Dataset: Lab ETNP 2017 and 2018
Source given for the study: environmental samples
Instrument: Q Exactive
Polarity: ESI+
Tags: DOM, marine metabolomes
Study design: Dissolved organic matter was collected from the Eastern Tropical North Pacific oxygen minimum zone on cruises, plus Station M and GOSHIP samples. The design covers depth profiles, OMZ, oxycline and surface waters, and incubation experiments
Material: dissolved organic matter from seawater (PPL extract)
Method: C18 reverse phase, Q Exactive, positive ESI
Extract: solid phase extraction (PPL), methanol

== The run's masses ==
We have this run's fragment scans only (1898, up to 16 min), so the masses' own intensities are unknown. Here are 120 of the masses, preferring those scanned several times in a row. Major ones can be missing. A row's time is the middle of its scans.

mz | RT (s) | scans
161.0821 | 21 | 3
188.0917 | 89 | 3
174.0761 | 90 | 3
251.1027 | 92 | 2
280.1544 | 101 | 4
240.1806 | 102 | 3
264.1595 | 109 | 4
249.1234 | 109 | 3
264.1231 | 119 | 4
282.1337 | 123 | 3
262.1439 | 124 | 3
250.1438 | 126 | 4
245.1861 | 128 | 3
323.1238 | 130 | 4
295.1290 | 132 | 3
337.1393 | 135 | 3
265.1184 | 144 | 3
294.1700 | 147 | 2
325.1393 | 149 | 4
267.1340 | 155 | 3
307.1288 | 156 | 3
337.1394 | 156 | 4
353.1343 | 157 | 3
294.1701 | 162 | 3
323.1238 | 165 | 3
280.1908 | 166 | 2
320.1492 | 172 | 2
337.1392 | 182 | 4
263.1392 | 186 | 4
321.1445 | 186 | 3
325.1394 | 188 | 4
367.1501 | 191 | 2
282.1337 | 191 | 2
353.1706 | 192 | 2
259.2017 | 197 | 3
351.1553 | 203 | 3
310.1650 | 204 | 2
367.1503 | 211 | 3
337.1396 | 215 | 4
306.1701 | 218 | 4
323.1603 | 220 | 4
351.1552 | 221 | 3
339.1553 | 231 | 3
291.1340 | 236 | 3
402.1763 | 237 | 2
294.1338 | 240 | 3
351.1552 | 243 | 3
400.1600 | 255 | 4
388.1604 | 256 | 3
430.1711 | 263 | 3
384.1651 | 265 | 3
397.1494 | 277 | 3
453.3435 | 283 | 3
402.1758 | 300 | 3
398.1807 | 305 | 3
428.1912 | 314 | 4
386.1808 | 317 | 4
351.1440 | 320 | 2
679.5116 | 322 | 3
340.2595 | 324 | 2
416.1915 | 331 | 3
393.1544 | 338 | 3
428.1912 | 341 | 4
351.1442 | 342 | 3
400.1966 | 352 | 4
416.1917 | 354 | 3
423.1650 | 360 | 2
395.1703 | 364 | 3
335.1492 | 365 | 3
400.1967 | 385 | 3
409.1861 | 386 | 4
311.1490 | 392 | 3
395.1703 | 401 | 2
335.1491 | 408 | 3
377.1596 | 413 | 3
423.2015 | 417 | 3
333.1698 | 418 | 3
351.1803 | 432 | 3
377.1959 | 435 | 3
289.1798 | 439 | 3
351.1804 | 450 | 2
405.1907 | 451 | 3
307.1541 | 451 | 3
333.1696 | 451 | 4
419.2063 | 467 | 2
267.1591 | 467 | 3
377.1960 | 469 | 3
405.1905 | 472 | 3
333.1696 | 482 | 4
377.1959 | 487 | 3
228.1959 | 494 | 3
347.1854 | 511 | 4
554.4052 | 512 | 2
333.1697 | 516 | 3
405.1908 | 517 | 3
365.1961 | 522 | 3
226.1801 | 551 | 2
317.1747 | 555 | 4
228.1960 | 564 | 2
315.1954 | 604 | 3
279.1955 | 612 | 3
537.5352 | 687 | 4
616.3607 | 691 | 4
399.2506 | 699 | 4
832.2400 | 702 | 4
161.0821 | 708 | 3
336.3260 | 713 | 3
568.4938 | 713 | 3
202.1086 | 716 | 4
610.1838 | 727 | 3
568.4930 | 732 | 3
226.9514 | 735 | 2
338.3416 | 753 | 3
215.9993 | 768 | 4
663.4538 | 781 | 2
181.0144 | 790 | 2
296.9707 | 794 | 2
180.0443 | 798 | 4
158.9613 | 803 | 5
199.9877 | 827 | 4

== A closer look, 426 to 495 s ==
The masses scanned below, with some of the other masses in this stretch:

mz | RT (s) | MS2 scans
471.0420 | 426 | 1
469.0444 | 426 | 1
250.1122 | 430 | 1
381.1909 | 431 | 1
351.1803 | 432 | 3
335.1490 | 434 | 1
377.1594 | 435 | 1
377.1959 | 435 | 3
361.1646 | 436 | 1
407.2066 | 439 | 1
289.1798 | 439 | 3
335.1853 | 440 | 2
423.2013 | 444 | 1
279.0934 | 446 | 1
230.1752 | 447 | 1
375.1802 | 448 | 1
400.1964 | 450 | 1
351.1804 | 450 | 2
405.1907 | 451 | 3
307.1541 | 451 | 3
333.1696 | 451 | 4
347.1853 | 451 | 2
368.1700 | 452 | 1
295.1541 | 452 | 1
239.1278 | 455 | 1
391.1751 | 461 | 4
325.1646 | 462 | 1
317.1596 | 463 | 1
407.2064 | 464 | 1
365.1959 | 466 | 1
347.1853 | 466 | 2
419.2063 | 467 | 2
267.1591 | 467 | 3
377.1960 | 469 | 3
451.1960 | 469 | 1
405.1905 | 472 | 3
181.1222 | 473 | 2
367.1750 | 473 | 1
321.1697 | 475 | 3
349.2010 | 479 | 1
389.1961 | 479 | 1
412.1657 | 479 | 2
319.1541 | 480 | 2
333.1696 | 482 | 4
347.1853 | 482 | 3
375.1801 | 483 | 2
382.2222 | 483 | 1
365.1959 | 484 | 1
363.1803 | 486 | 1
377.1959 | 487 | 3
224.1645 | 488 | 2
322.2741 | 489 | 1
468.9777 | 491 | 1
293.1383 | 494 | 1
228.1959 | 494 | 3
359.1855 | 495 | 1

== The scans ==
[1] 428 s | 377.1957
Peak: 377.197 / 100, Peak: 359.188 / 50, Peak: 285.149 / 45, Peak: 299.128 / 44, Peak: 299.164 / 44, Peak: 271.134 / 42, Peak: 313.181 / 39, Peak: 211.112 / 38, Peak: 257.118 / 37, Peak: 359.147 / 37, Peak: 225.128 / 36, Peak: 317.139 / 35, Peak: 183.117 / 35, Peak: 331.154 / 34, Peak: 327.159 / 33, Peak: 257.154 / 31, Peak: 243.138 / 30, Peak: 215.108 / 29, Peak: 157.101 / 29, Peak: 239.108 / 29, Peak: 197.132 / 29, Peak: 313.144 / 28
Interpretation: Ion C21H29O6+, likely [M+H]+ of C21H28O6; structure open. Estimated probability 0.85.
Peak formulas, by exact mass:
- 377.197 = C21H29O6+ precursor
- 331.154 = C19H23O5+ loss of C2H6O
- 327.159 = C20H23O4+
- 317.139 = C18H21O5+ loss of C3H8O
- 313.181 = C20H25O3+ loss of CH2O2 + H2O
- 313.144 = C19H21O4+
- 299.164 = C19H23O3+ loss of C2H6O3
- 299.128 = C18H19O4+
- 285.149 = C18H21O3+ loss of C3H8O3
- 271.134 = C17H19O3+ loss of C4H10O3
- 257.154 = C17H21O2+ loss of C4H8O4
- 257.118 = C16H17O3+ loss of C5H12O3
- 243.138 = C16H19O2+ loss of C5H10O4
- 225.128 = C16H17O+ loss of C5H12O5
- 211.112 = C15H15O+ loss of C6H14O5
- 197.132 = C15H17+ loss of C6H12O6
- 183.117 = C14H15+ loss of C7H14O6
- 157.101 = C12H13+

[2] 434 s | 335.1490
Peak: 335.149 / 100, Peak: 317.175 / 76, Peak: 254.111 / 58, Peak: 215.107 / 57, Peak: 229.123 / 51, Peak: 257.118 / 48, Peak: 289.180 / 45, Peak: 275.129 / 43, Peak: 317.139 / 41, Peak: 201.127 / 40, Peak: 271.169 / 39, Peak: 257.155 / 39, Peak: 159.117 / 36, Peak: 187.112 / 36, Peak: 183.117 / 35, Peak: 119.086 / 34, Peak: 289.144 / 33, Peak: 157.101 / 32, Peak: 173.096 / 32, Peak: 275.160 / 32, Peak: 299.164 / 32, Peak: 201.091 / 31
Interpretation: Composition C18H23O6+; not identified further. Estimated probability 1.00.
Peak formulas, by exact mass:
- 335.149 = C18H23O6+ precursor
- 317.139 = C18H21O5+ loss of H2O
- 289.144 = C17H21O4+ loss of CH2O2
- 275.129 = C16H19O4+ loss of C2H4O2
- 257.118 = C16H17O3+ loss of C2H6O3
- 229.123 = C15H17O2+ loss of C3H6O4
- 215.107 = C14H15O2+ loss of C4H8O4
- 201.127 = C14H17O+ loss of C4H6O5
- 201.091 = C13H13O2+ loss of C5H10O4
- 187.112 = C13H15O+ loss of C5H8O5
- 183.117 = C14H15+ loss of C4H8O6
- 173.096 = C12H13O+ loss of C6H10O5
- 159.117 = C12H15+ loss of C6H8O6
- 157.101 = C12H13+ loss of C6H10O6
- 119.086 = C9H11+

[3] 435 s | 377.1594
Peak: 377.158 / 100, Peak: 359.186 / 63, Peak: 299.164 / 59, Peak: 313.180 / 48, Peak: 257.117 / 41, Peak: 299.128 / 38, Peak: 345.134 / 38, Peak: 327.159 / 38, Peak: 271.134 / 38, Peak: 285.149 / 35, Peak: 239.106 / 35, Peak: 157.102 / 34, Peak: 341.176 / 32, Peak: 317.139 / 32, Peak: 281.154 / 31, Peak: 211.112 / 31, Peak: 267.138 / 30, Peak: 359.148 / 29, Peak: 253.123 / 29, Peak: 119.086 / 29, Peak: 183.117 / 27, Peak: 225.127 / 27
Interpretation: Composition C20H25O7+; not identified further. Estimated probability 1.00.
Peak formulas, by exact mass:
- 377.158 = C20H25O7+ precursor
- 359.148 = C20H23O6+ loss of H2O
- 345.134 = C19H21O6+ loss of CH4O
- 317.139 = C18H21O5+ loss of C2H4O2
- 299.164 = C19H23O3+ loss of CH2O4
- 299.128 = C18H19O4+ loss of C2H6O3
- 285.149 = C18H21O3+ loss of C2H4O4
- 281.154 = C19H21O2+ loss of CH4O5
- 271.134 = C17H19O3+ loss of C3H6O4
- 267.138 = C18H19O2+ loss of C2H6O5
- 257.117 = C16H17O3+ loss of C4H8O4
- 253.123 = C17H17O2+ loss of C3H8O5
- 239.106 = C16H15O2+ loss of C4H10O5
- 225.127 = C16H17O+ loss of C4H8O6
- 211.112 = C15H15O+ loss of C5H10O6
- 183.117 = C14H15+ loss of C6H10O7
- 157.102 = C12H13+
- 119.086 = C9H11+

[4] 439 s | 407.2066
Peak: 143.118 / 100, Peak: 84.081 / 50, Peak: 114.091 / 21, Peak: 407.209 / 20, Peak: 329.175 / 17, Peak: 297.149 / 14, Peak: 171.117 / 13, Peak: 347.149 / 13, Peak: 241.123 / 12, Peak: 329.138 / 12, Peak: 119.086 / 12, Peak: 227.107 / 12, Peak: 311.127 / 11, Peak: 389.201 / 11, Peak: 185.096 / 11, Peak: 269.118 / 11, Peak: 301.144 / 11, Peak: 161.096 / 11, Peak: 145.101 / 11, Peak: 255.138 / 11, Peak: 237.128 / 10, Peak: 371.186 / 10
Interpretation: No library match. Formula: undetermined. Neutral losses: 2 H2O to 371.186. By mass alone: 171.117 C13H15+, 145.101 C11H13+, 143.118 C7H15N2O+, 119.086 C9H11+, 114.091 C6H12NO+, 84.081 C5H10N+.

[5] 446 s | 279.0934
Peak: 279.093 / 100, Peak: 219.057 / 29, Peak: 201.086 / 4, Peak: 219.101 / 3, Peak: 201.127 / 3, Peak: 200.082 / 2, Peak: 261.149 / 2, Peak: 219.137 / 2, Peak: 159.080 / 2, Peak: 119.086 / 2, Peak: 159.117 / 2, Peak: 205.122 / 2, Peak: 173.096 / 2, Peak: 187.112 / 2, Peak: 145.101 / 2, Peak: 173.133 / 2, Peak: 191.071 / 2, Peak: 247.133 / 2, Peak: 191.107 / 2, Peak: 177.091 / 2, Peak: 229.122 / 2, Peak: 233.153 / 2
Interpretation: Best ion formula, uncertain: C18H16OP+. A better scan would help confirm this.

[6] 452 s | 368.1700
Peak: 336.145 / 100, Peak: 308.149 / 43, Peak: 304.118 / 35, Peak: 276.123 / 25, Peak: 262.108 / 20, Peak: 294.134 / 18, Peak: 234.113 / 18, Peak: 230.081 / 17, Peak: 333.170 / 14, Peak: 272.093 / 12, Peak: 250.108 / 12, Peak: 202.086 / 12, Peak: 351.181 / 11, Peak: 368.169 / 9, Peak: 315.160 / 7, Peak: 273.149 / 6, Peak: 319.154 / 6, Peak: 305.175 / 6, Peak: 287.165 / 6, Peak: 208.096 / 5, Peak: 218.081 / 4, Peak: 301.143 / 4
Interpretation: Ion C18H26NO7+, likely [M+H]+ of C18H25NO7; structure open. Estimated probability 0.86.
Peak formulas, by exact mass:
- 368.169 = C18H26NO7+ precursor
- 336.145 = C17H22NO6+ loss of CH4O
- 308.149 = C16H22NO5+ loss of C2H4O2
- 304.118 = C16H18NO5+
- 294.134 = C15H20NO5+ loss of C3H6O2
- 276.123 = C15H18NO4+ loss of C3H8O3
- 273.149 = C17H21O3+ loss of CH5NO4
- 262.108 = C14H16NO4+ loss of C4H10O3
- 250.108 = C13H16NO4+ loss of C5H10O3
- 234.113 = C13H16NO3+ loss of C5H10O4
- 218.081 = C12H12NO3+ loss of C6H14O4
- 208.096 = C11H14NO3+ loss of C7H12O4
- 202.086 = C12H12NO2+ loss of C6H14O5

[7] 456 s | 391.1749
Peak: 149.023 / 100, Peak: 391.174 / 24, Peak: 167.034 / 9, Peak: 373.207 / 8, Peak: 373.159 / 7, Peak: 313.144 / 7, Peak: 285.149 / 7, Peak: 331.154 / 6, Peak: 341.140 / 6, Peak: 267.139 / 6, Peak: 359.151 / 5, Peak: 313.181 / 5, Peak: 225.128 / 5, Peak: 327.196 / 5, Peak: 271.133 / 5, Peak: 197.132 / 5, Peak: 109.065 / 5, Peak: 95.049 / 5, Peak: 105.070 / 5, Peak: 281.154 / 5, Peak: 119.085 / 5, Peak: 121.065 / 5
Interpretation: Ion C21H27O7+, likely [M+H]+ of C21H26O7; structure open. Estimated probability 0.78.
Peak formulas, by exact mass:
- 391.174 = C21H27O7+ precursor
- 341.140 = C20H21O5+
- 331.154 = C19H23O5+ loss of C2H4O2
- 313.181 = C20H25O3+ loss of CH2O4
- 313.144 = C19H21O4+ loss of C2H6O3
- 285.149 = C18H21O3+ loss of C3H6O4
- 281.154 = C19H21O2+ loss of C2H6O5
- 271.133 = C17H19O3+ loss of C4H8O4
- 267.139 = C18H19O2+ loss of C3H8O5
- 225.128 = C16H17O+ loss of C5H10O6
- 197.132 = C15H17+ loss of C6H10O7
- 167.034 = C8H7O4+
- 149.023 = C8H5O3+
- 121.065 = C8H9O+
- 119.085 = C9H11+
- 109.065 = C7H9O+
- 105.070 = C8H9+
- 95.049 = C6H7O+

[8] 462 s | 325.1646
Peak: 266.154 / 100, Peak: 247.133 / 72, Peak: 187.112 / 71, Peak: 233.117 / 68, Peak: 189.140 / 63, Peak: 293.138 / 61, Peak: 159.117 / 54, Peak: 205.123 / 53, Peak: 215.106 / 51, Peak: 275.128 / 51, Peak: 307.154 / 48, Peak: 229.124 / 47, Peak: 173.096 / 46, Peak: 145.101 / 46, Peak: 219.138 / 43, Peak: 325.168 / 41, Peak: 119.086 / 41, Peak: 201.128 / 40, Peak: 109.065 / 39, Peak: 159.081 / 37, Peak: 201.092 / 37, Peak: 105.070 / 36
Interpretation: Ion C17H25O6+, likely [M+H]+ of C17H24O6; structure open. Estimated probability 0.87.
Peak formulas, by exact mass:
- 325.168 = C17H25O6+ precursor
- 307.154 = C17H23O5+ loss of H2O
- 293.138 = C16H21O5+ loss of CH4O
- 275.128 = C16H19O4+
- 247.133 = C15H19O3+ loss of C2H6O3
- 233.117 = C14H17O3+ loss of C3H8O3
- 219.138 = C14H19O2+ loss of C3H6O4
- 215.106 = C14H15O2+
- 205.123 = C13H17O2+ loss of C4H8O4
- 201.128 = C14H17O+ loss of C3H8O5
- 187.112 = C13H15O+ loss of C4H10O5
- 173.096 = C12H13O+ loss of C5H12O5
- 159.117 = C12H15+ loss of C5H10O6
- 159.081 = C11H11O+ loss of C6H14O5
- 145.101 = C11H13+ loss of C6H12O6
- 119.086 = C9H11+
- 109.065 = C7H9O+
- 105.070 = C8H9+

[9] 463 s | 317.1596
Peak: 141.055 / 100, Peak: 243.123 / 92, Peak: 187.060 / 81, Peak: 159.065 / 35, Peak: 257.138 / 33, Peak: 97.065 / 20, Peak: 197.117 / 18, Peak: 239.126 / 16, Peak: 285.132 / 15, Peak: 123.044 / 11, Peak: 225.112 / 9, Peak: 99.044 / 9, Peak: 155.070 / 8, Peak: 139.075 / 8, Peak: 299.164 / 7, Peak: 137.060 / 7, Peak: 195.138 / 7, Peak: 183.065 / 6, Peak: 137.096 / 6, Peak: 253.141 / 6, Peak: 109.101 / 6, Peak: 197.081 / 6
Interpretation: Ion C15H25O7+, likely [M+H]+ of C15H24O7; structure open. Estimated probability 0.90.
Peak formulas, by exact mass:
- 257.138 = C13H21O5+ loss of C2H4O2
- 243.123 = C12H19O5+ loss of C3H6O2
- 225.112 = C12H17O4+ loss of C3H8O3
- 197.117 = C11H17O3+ loss of C4H8O4
- 197.081 = C10H13O4+ loss of C5H12O3
- 195.138 = C12H19O2+ loss of C3H6O5
- 187.060 = C8H11O5+ loss of C7H14O2
- 183.065 = C9H11O4+ loss of C6H14O3
- 159.065 = C7H11O4+ loss of C8H14O3
- 155.070 = C8H11O3+ loss of C7H14O4
- 141.055 = C7H9O3+ loss of C8H16O4
- 139.075 = C8H11O2+ loss of C7H14O5
- 137.096 = C9H13O+ loss of C6H12O6
- 137.060 = C8H9O2+ loss of C7H16O5
- 123.044 = C7H7O2+ loss of C8H18O5
- 109.101 = C8H13+
- 99.044 = C5H7O2+
- 97.065 = C6H9O+

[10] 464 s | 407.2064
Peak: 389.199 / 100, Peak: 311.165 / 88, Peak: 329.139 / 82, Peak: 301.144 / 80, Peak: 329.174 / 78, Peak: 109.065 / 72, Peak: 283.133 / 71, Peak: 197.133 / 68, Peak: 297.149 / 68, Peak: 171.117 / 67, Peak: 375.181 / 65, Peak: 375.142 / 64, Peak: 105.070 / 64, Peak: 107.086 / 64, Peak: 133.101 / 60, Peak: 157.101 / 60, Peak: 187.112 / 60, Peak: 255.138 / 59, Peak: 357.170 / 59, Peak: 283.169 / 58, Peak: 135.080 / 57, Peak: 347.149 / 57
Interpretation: Ion C22H31O7+, likely [M+H]+ of C22H30O7; structure open. Estimated probability 0.83. Class: Prenol lipids.
Peak formulas, by exact mass:
- 375.181 = C21H27O6+ loss of CH4O
- 357.170 = C21H25O5+
- 347.149 = C19H23O6+ loss of C3H8O
- 329.139 = C19H21O5+
- 311.165 = C20H23O3+
- 301.144 = C18H21O4+ loss of C4H10O3
- 297.149 = C19H21O3+
- 283.169 = C19H23O2+ loss of C3H8O5
- 255.138 = C17H19O2+ loss of C5H12O5
- 197.133 = C15H17+
- 187.112 = C13H15O+
- 171.117 = C13H15+
- 157.101 = C12H13+
- 135.080 = C9H11O+
- 133.101 = C10H13+
- 109.065 = C7H9O+
- 107.086 = C8H11+
- 105.070 = C8H9+

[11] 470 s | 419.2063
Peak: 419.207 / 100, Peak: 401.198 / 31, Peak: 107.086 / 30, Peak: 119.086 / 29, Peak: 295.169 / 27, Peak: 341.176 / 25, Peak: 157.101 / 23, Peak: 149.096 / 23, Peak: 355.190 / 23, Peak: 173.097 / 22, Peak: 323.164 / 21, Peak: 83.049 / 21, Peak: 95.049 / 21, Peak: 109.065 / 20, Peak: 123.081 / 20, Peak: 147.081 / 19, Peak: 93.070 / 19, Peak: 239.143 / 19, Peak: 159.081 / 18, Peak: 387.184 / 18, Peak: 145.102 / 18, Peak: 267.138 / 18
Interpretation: Composition C23H31O7+; not identified further. Estimated probability 0.99.
Peak formulas, by exact mass:
- 419.207 = C23H31O7+ precursor
- 355.190 = C22H27O4+ loss of CH2O2 + H2O
- 341.176 = C21H25O4+ loss of C2H6O3
- 323.164 = C21H23O3+
- 295.169 = C20H23O2+ loss of C3H8O5
- 267.138 = C18H19O2+ loss of C5H12O5
- 239.143 = C17H19O+ loss of C6H12O6
- 173.097 = C12H13O+
- 159.081 = C11H11O+
- 157.101 = C12H13+
- 149.096 = C10H13O+
- 147.081 = C10H11O+
- 145.102 = C11H13+
- 123.081 = C8H11O+
- 119.086 = C9H11+
- 109.065 = C7H9O+
- 107.086 = C8H11+
- 95.049 = C6H7O+
- 93.070 = C7H9+
- 83.049 = C5H7O+

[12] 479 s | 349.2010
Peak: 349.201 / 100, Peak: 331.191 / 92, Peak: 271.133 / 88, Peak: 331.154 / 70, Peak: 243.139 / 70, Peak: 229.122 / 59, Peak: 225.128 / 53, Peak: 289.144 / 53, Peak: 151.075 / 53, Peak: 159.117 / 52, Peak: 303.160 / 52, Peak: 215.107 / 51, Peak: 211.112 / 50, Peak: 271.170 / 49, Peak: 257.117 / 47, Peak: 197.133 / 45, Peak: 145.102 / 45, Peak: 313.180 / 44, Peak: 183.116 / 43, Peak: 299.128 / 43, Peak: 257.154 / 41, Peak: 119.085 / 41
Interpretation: Ion C20H29O5+, likely [M+H]+ of C20H28O5; structure open. Estimated probability 0.71.
Ranked candidates for C20H28O5 [M+H]+:
- Tricholomalide A, C=C1COC2C3C(=O)CC(C(C)C)C3(C)CC3OC(=O)CC3(C)C12O: 4%
- CC(C)C12C=C3C(O)CC4C5(C)CCC(OC5=O)C4(C)C3(CC1)OO2: 4%
- Plicatilisin A, CC(C)C1C(O)C(O)C2=C3OC(=O)C4=C3C(C)(CCC4O)CCC21C: 3%
- none of these: 89%
Peak formulas, by exact mass:
- 349.201 = C20H29O5+ precursor
- 331.191 = C20H27O4+ loss of H2O
- 313.180 = C20H25O3+ loss of 2 H2O
- 303.160 = C18H23O4+ loss of C2H6O
- 289.144 = C17H21O4+ loss of C3H8O
- 271.170 = C18H23O2+ loss of C2H6O3
- 271.133 = C17H19O3+
- 257.154 = C17H21O2+ loss of C3H8O3
- 243.139 = C16H19O2+ loss of C4H10O3
- 229.122 = C15H17O2+ loss of C5H12O3
- 215.107 = C14H15O2+ loss of C6H14O3
- 197.133 = C15H17+ loss of C5H12O5
- 183.116 = C14H15+ loss of C6H14O5
- 159.117 = C12H15+ loss of C8H14O5
- 151.075 = C9H11O2+ loss of C11H18O3
- 145.102 = C11H13+
- 119.085 = C9H11+

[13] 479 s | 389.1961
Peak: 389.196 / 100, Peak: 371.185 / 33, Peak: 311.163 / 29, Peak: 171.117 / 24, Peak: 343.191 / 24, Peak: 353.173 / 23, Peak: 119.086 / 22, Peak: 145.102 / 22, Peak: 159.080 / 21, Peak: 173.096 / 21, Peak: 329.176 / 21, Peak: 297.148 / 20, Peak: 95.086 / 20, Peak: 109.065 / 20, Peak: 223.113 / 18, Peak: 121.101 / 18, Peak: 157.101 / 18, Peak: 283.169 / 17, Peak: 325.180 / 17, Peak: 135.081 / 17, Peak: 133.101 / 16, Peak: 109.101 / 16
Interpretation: [M+H]+ of C22H28O6, probably Quassin, COC1=CC(C)C2CC3OC(=O)CC4C(C)=C(OC)C(=O)C(C2(C)C1=O)C34C. Estimated probability 0.77.
Ranked candidates for C22H28O6 [M+H]+:
- Quassin, COC1=CC(C)C2CC3OC(=O)CC4C(C)=C(OC)C(=O)C(C2(C)C1=O)C34C: 77%
- COC1=CC(C)C2CC3OC(=O)C=C4C(C)C5OCOC5C(C43C)C2(C)C1=O: 5%
- none of these: 18%
Peak formulas, by exact mass:
- 389.196 = C22H29O6+ precursor
- 371.185 = C22H27O5+ loss of H2O
- 343.191 = C21H27O4+ loss of CH2O2
- 329.176 = C20H25O4+ loss of C2H4O2
- 325.180 = C21H25O3+ loss of CH2O2 + H2O
- 297.148 = C19H21O3+ loss of C3H8O3
- 283.169 = C19H23O2+ loss of C3H6O4
- 223.113 = C16H15O+ loss of C6H14O5
- 173.096 = C12H13O+
- 171.117 = C13H15+
- 159.080 = C11H11O+
- 157.101 = C12H13+
- 145.102 = C11H13+
- 135.081 = C9H11O+
- 133.101 = C10H13+
- 121.101 = C9H13+
- 119.086 = C9H11+
- 109.101 = C8H13+
- 109.065 = C7H9O+
- 95.086 = C7H11+

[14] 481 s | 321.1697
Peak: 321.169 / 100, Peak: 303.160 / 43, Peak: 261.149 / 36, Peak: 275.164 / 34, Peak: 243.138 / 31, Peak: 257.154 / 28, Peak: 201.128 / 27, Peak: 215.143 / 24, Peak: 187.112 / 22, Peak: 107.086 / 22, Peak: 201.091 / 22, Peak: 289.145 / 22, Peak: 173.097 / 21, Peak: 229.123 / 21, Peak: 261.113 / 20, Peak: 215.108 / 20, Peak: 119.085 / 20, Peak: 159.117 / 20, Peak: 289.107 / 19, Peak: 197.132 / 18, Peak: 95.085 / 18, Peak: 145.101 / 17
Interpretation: Ion C18H25O5+, likely [M+H]+ of C18H24O5; structure open. Estimated probability 0.85.
Peak formulas, by exact mass:
- 321.169 = C18H25O5+ precursor
- 303.160 = C18H23O4+ loss of H2O
- 289.145 = C17H21O4+ loss of CH4O
- 275.164 = C17H23O3+ loss of CH2O2
- 261.149 = C16H21O3+ loss of C2H4O2
- 261.113 = C15H17O4+ loss of C3H8O
- 257.154 = C17H21O2+ loss of CH2O2 + H2O
- 243.138 = C16H19O2+ loss of C2H6O3
- 229.123 = C15H17O2+ loss of C3H8O3
- 215.143 = C15H19O+ loss of C3H6O4
- 215.108 = C14H15O2+ loss of C4H10O3
- 201.128 = C14H17O+ loss of C4H8O4
- 201.091 = C13H13O2+ loss of C5H12O3
- 197.132 = C15H17+ loss of C3H8O5
- 187.112 = C13H15O+ loss of C5H10O4
- 173.097 = C12H13O+ loss of C6H12O4
- 159.117 = C12H15+ loss of C6H10O5
- 145.101 = C11H13+ loss of C7H12O5
- 119.085 = C9H11+
- 107.086 = C8H11+
- 95.085 = C7H11+

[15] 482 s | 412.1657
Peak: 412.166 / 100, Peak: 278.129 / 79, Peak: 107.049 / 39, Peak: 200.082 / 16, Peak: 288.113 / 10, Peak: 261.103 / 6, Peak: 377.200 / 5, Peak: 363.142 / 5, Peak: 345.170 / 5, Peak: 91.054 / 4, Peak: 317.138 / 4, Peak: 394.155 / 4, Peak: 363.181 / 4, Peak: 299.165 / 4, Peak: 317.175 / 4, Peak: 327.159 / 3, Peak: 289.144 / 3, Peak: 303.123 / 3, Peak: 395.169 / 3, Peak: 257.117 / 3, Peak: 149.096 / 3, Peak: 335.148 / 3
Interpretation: Tentative: Coelenteramide (C25H21N3O3, [M+H]+), OC(Cc1ccc(O)cc1)=Nc1ncc(-c2ccc(O)cc2)nc1Cc1ccccc1, or a close isomer. Compound class: Benzene and substituted derivatives.
Peak formulas, by exact mass:
- 412.166 = C25H22N3O3+ precursor
- 394.155 = C25H20N3O2+ loss of H2O
- 288.113 = C18H14N3O+ loss of C7H8O2
- 278.129 = C17H16N3O+ loss of C8H6O2
- 261.103 = C17H13N2O+ loss of C8H9NO2
- 200.082 = C11H10N3O+
- 107.049 = C7H7O+
- 91.054 = C7H7+

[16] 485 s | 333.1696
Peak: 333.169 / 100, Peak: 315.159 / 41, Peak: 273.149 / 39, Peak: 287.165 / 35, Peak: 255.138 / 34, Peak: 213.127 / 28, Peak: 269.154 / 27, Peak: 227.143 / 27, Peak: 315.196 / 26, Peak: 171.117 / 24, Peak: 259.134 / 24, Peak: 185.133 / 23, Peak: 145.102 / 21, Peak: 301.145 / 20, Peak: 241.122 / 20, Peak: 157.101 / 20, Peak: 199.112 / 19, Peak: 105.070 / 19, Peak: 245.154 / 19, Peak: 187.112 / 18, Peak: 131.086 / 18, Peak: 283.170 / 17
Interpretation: Composition C19H25O5+; not identified further. Estimated probability 1.00.
Peak formulas, by exact mass:
- 333.169 = C19H25O5+ precursor
- 315.159 = C19H23O4+ loss of H2O
- 287.165 = C18H23O3+ loss of CH2O2
- 273.149 = C17H21O3+ loss of C2H4O2
- 269.154 = C18H21O2+ loss of CH2O2 + H2O
- 259.134 = C16H19O3+ loss of C3H6O2
- 255.138 = C17H19O2+ loss of C2H6O3
- 245.154 = C16H21O2+ loss of C3H4O3
- 241.122 = C16H17O2+ loss of C3H8O3
- 227.143 = C16H19O+ loss of C3H6O4
- 213.127 = C15H17O+ loss of C4H8O4
- 199.112 = C14H15O+ loss of C5H10O4
- 187.112 = C13H15O+ loss of C6H10O4
- 185.133 = C14H17+ loss of C5H8O5
- 171.117 = C13H15+ loss of C6H10O5
- 157.101 = C12H13+ loss of C7H12O5
- 145.102 = C11H13+ loss of C8H12O5
- 131.086 = C10H11+
- 105.070 = C8H9+

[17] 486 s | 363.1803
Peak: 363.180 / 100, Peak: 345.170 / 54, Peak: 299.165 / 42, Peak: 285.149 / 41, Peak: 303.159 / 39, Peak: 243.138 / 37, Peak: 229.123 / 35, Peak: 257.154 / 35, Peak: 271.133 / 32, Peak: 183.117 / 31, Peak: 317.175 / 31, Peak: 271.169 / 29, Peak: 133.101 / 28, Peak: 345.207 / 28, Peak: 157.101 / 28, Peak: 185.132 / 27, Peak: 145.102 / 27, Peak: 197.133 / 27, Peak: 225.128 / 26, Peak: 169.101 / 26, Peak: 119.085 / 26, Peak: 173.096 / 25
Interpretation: Composition C20H27O6+; not identified further. Estimated probability 1.00.
Peak formulas, by exact mass:
- 363.180 = C20H27O6+ precursor
- 345.170 = C20H25O5+ loss of H2O
- 317.175 = C19H25O4+ loss of CH2O2
- 303.159 = C18H23O4+ loss of C2H4O2
- 299.165 = C19H23O3+ loss of CH2O2 + H2O
- 285.149 = C18H21O3+ loss of C2H6O3
- 271.169 = C18H23O2+ loss of C2H4O4
- 271.133 = C17H19O3+ loss of C3H8O3
- 257.154 = C17H21O2+ loss of C3H6O4
- 243.138 = C16H19O2+ loss of C4H8O4
- 229.123 = C15H17O2+ loss of C5H10O4
- 225.128 = C16H17O+ loss of C4H10O5
- 197.133 = C15H17+ loss of C5H10O6
- 185.132 = C14H17+ loss of C6H10O6
- 183.117 = C14H15+ loss of C6H12O6
- 173.096 = C12H13O+ loss of C8H14O5
- 169.101 = C13H13+ loss of C7H14O6
- 157.101 = C12H13+
- 145.102 = C11H13+
- 133.101 = C10H13+
- 119.085 = C9H11+

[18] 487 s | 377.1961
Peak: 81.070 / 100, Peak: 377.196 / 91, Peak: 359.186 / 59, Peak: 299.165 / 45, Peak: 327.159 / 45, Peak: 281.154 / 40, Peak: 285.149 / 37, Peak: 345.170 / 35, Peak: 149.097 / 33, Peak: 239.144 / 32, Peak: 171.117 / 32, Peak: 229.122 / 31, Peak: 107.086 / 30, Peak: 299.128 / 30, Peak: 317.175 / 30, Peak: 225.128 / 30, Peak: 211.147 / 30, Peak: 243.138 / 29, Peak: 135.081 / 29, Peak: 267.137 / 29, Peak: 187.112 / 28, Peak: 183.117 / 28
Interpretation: Ion C21H29O6+, likely [M+H]+ of C21H28O6; structure open. Estimated probability 0.83.
Peak formulas, by exact mass:
- 377.196 = C21H29O6+ precursor
- 359.186 = C21H27O5+ loss of H2O
- 345.170 = C20H25O5+ loss of CH4O
- 327.159 = C20H23O4+
- 317.175 = C19H25O4+ loss of C2H4O2
- 299.165 = C19H23O3+ loss of C2H6O3
- 299.128 = C18H19O4+
- 285.149 = C18H21O3+ loss of C3H8O3
- 281.154 = C19H21O2+
- 267.137 = C18H19O2+
- 243.138 = C16H19O2+ loss of C5H10O4
- 239.144 = C17H19O+ loss of C4H10O5
- 229.122 = C15H17O2+ loss of C6H12O4
- 225.128 = C16H17O+ loss of C5H12O5
- 211.147 = C16H19+ loss of C5H10O6
- 187.112 = C13H15O+ loss of C8H14O5
- 183.117 = C14H15+ loss of C7H14O6
- 171.117 = C13H15+
- 149.097 = C10H13O+
- 135.081 = C9H11O+
- 107.086 = C8H11+
- 81.070 = C6H9+

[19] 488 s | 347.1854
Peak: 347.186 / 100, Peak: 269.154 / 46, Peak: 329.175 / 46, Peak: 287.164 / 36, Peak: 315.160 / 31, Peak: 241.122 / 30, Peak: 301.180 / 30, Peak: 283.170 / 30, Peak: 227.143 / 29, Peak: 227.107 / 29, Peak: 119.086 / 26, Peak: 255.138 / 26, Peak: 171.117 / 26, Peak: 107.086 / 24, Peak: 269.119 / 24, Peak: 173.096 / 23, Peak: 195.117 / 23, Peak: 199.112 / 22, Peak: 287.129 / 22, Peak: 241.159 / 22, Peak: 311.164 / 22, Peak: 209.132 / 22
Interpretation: Composition C20H27O5+; not identified further. Estimated probability 1.00.
Peak formulas, by exact mass:
- 347.186 = C20H27O5+ precursor
- 329.175 = C20H25O4+ loss of H2O
- 315.160 = C19H23O4+ loss of CH4O
- 311.164 = C20H23O3+ loss of 2 H2O
- 301.180 = C19H25O3+ loss of CH2O2
- 287.164 = C18H23O3+ loss of C2H4O2
- 283.170 = C19H23O2+ loss of CH2O2 + H2O
- 269.154 = C18H21O2+ loss of C2H6O3
- 255.138 = C17H19O2+ loss of C3H8O3
- 241.159 = C17H21O+ loss of C3H6O4
- 241.122 = C16H17O2+ loss of C4H10O3
- 227.143 = C16H19O+ loss of C4H8O4
- 227.107 = C15H15O2+ loss of C5H12O3
- 209.132 = C16H17+ loss of C4H10O5
- 199.112 = C14H15O+ loss of C6H12O4
- 195.117 = C15H15+ loss of C5H12O5
- 173.096 = C12H13O+ loss of C8H14O4
- 171.117 = C13H15+ loss of C7H12O5
- 119.086 = C9H11+
- 107.086 = C8H11+

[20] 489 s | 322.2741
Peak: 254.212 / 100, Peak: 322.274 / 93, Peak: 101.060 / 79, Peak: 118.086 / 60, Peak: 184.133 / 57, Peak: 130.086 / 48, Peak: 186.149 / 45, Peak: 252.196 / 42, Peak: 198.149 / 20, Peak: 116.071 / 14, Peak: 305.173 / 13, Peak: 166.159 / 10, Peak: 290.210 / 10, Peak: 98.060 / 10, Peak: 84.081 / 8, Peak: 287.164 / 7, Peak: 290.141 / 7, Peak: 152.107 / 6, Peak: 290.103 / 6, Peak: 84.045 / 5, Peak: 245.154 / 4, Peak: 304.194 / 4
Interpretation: Ion C20H36NO2+, likely [M+H]+ of C20H35NO2; structure open. Estimated probability 0.89.
Peak formulas, by exact mass:
- 322.274 = C20H36NO2+ precursor
- 254.212 = C15H28NO2+ loss of C5H8
- 252.196 = C15H26NO2+ loss of C5H10
- 198.149 = C11H20NO2+ loss of C9H16
- 186.149 = C10H20NO2+ loss of C10H16
- 184.133 = C10H18NO2+ loss of C10H18
- 166.159 = C11H20N+ loss of C9H16O2
- 152.107 = C9H14NO+ loss of C11H22O
- 130.086 = C6H12NO2+ loss of C14H24
- 118.086 = C5H12NO2+
- 116.071 = C5H10NO2+
- 101.060 = C5H9O2+
- 98.060 = C5H8NO+
- 84.081 = C5H10N+
- 84.045 = C4H6NO+

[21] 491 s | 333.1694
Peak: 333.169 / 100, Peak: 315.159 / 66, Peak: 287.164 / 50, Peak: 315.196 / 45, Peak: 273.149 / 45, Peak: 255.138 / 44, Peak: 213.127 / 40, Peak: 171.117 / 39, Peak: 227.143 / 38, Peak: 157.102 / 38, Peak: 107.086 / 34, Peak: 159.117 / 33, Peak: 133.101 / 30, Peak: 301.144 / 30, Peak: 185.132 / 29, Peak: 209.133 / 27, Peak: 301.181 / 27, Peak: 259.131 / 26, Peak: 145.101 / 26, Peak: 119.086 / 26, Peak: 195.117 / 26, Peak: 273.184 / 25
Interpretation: Composition C19H25O5+; not identified further. Estimated probability 1.00.
Peak formulas, by exact mass:
- 333.169 = C19H25O5+ precursor
- 315.159 = C19H23O4+ loss of H2O
- 301.144 = C18H21O4+ loss of CH4O
- 287.164 = C18H23O3+ loss of CH2O2
- 273.149 = C17H21O3+ loss of C2H4O2
- 255.138 = C17H19O2+ loss of C2H6O3
- 227.143 = C16H19O+ loss of C3H6O4
- 213.127 = C15H17O+ loss of C4H8O4
- 209.133 = C16H17+ loss of C3H8O5
- 195.117 = C15H15+ loss of C4H10O5
- 185.132 = C14H17+ loss of C5H8O5
- 171.117 = C13H15+ loss of C6H10O5
- 159.117 = C12H15+ loss of C7H10O5
- 157.102 = C12H13+ loss of C7H12O5
- 145.101 = C11H13+ loss of C8H12O5
- 133.101 = C10H13+
- 119.086 = C9H11+
- 107.086 = C8H11+

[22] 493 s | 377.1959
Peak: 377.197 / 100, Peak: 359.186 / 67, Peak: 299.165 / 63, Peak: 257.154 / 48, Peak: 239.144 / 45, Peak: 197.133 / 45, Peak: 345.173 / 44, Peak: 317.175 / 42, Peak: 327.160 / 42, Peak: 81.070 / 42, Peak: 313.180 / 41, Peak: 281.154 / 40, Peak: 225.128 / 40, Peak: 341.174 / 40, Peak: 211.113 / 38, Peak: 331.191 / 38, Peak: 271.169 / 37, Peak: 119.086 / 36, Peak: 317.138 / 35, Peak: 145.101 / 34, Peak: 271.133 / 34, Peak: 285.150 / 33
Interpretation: Composition C21H29O6+; not identified further. Estimated probability 1.00.
Peak formulas, by exact mass:
- 377.197 = C21H29O6+ precursor
- 359.186 = C21H27O5+ loss of H2O
- 341.174 = C21H25O4+ loss of 2 H2O
- 331.191 = C20H27O4+ loss of CH2O2
- 327.160 = C20H23O4+
- 317.175 = C19H25O4+ loss of C2H4O2
- 317.138 = C18H21O5+ loss of C3H8O
- 313.180 = C20H25O3+ loss of CH2O2 + H2O
- 299.165 = C19H23O3+ loss of C2H6O3
- 281.154 = C19H21O2+
- 271.169 = C18H23O2+ loss of C3H6O4
- 271.133 = C17H19O3+ loss of C4H10O3
- 257.154 = C17H21O2+ loss of C4H8O4
- 239.144 = C17H19O+ loss of C4H10O5
- 225.128 = C16H17O+ loss of C5H12O5
- 197.133 = C15H17+ loss of C6H12O6
- 145.101 = C11H13+
- 119.086 = C9H11+
- 81.070 = C6H9+

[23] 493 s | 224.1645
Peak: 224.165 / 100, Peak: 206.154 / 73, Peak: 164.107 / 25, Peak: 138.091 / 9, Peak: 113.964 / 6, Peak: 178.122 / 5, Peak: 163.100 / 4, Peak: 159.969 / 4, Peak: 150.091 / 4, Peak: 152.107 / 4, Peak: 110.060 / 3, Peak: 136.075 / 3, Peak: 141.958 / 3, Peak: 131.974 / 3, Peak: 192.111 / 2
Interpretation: Ion C13H22NO2+, likely [M+H]+ of C13H21NO2; structure open. Estimated probability 0.86.
Peak formulas, by exact mass:
- 224.165 = C13H22NO2+ precursor
- 206.154 = C13H20NO+ loss of H2O
- 178.122 = C11H16NO+ loss of C2H6O
- 164.107 = C10H14NO+ loss of C3H8O
- 152.107 = C9H14NO+ loss of C4H8O
- 150.091 = C9H12NO+ loss of C4H10O
- 138.091 = C8H12NO+ loss of C5H10O
- 136.075 = C8H10NO+ loss of C5H12O
- 110.060 = C6H8NO+ loss of C7H14O

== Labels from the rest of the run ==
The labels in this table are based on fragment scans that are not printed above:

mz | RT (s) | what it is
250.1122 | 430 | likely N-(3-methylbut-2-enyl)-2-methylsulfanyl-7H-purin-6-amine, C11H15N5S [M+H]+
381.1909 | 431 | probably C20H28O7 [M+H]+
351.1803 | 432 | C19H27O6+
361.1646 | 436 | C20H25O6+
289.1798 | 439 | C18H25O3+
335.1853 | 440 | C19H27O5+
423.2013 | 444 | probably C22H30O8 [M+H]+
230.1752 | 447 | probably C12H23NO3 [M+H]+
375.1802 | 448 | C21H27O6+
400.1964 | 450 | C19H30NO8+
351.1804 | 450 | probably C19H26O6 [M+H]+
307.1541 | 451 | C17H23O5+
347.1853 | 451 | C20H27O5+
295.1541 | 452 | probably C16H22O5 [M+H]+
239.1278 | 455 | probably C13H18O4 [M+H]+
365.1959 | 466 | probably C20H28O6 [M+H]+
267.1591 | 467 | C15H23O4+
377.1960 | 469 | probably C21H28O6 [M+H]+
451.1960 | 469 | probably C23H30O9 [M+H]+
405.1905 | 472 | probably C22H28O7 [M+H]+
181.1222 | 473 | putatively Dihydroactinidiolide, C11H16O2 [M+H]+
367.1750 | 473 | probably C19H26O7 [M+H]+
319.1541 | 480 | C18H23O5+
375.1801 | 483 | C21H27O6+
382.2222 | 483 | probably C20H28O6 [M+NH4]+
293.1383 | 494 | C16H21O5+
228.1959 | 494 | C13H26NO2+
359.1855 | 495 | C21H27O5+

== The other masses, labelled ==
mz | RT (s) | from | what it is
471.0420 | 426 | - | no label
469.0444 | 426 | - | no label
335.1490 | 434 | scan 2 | C18H23O6+
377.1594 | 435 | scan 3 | C20H25O7+
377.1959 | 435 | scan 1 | probably C21H28O6 [M+H]+
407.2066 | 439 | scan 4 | no label
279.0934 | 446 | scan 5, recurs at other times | tentatively C18H16OP+ (perhaps background, or a peak's tail)
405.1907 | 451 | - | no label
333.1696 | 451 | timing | probably [M+H-H2O]+ of the molecule that gives 351.1804 (C19H26O6)
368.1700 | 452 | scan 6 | probably C18H25NO7 [M+H]+
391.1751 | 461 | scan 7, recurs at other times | probably C21H26O7 [M+H]+ (perhaps background, or a peak's tail)
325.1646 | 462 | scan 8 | probably C17H24O6 [M+H]+
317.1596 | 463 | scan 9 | probably C15H24O7 [M+H]+
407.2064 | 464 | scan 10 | probably C22H30O7 [M+H]+
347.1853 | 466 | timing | probably [M+H-H2O]+ of the molecule that gives 365.1959 (C20H28O6)
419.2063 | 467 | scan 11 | C23H31O7+
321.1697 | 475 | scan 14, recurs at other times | probably C18H24O5 [M+H]+ (perhaps background, or a peak's tail)
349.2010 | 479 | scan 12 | probably C20H28O5 [M+H]+
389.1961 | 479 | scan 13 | likely Quassin, C22H28O6 [M+H]+
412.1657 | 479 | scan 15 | tentatively Coelenteramide or an isomer, C25H21N3O3 [M+H]+
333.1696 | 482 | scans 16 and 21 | C19H25O5+
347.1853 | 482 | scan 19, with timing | probably [M+H-H2O]+ of the molecule that gives 382.2222 (C20H28O6)
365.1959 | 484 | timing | probably [M+H]+ of the molecule that gives 382.2222 (C20H28O6)
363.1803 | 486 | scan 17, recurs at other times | C20H27O6+ (perhaps background, or a peak's tail)
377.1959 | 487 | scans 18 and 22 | probably C21H28O6 [M+H]+
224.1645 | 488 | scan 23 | probably C13H21NO2 [M+H]+
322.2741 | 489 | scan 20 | probably C20H35NO2 [M+H]+
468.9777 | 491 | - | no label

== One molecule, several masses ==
- At 450 s, 2 masses probably come from one molecule, C19H26O6: 351.1804 [M+H]+ and 333.1696 [M+H-H2O]+.
- At 466 s, 2 masses probably come from one molecule, C20H28O6: 365.1959 [M+H]+ and 347.1853 [M+H-H2O]+.
- At 483 s, 3 masses probably come from one molecule, C20H28O6: 382.2222 [M+NH4]+, 365.1959 [M+H]+ and 347.1853 [M+H-H2O]+.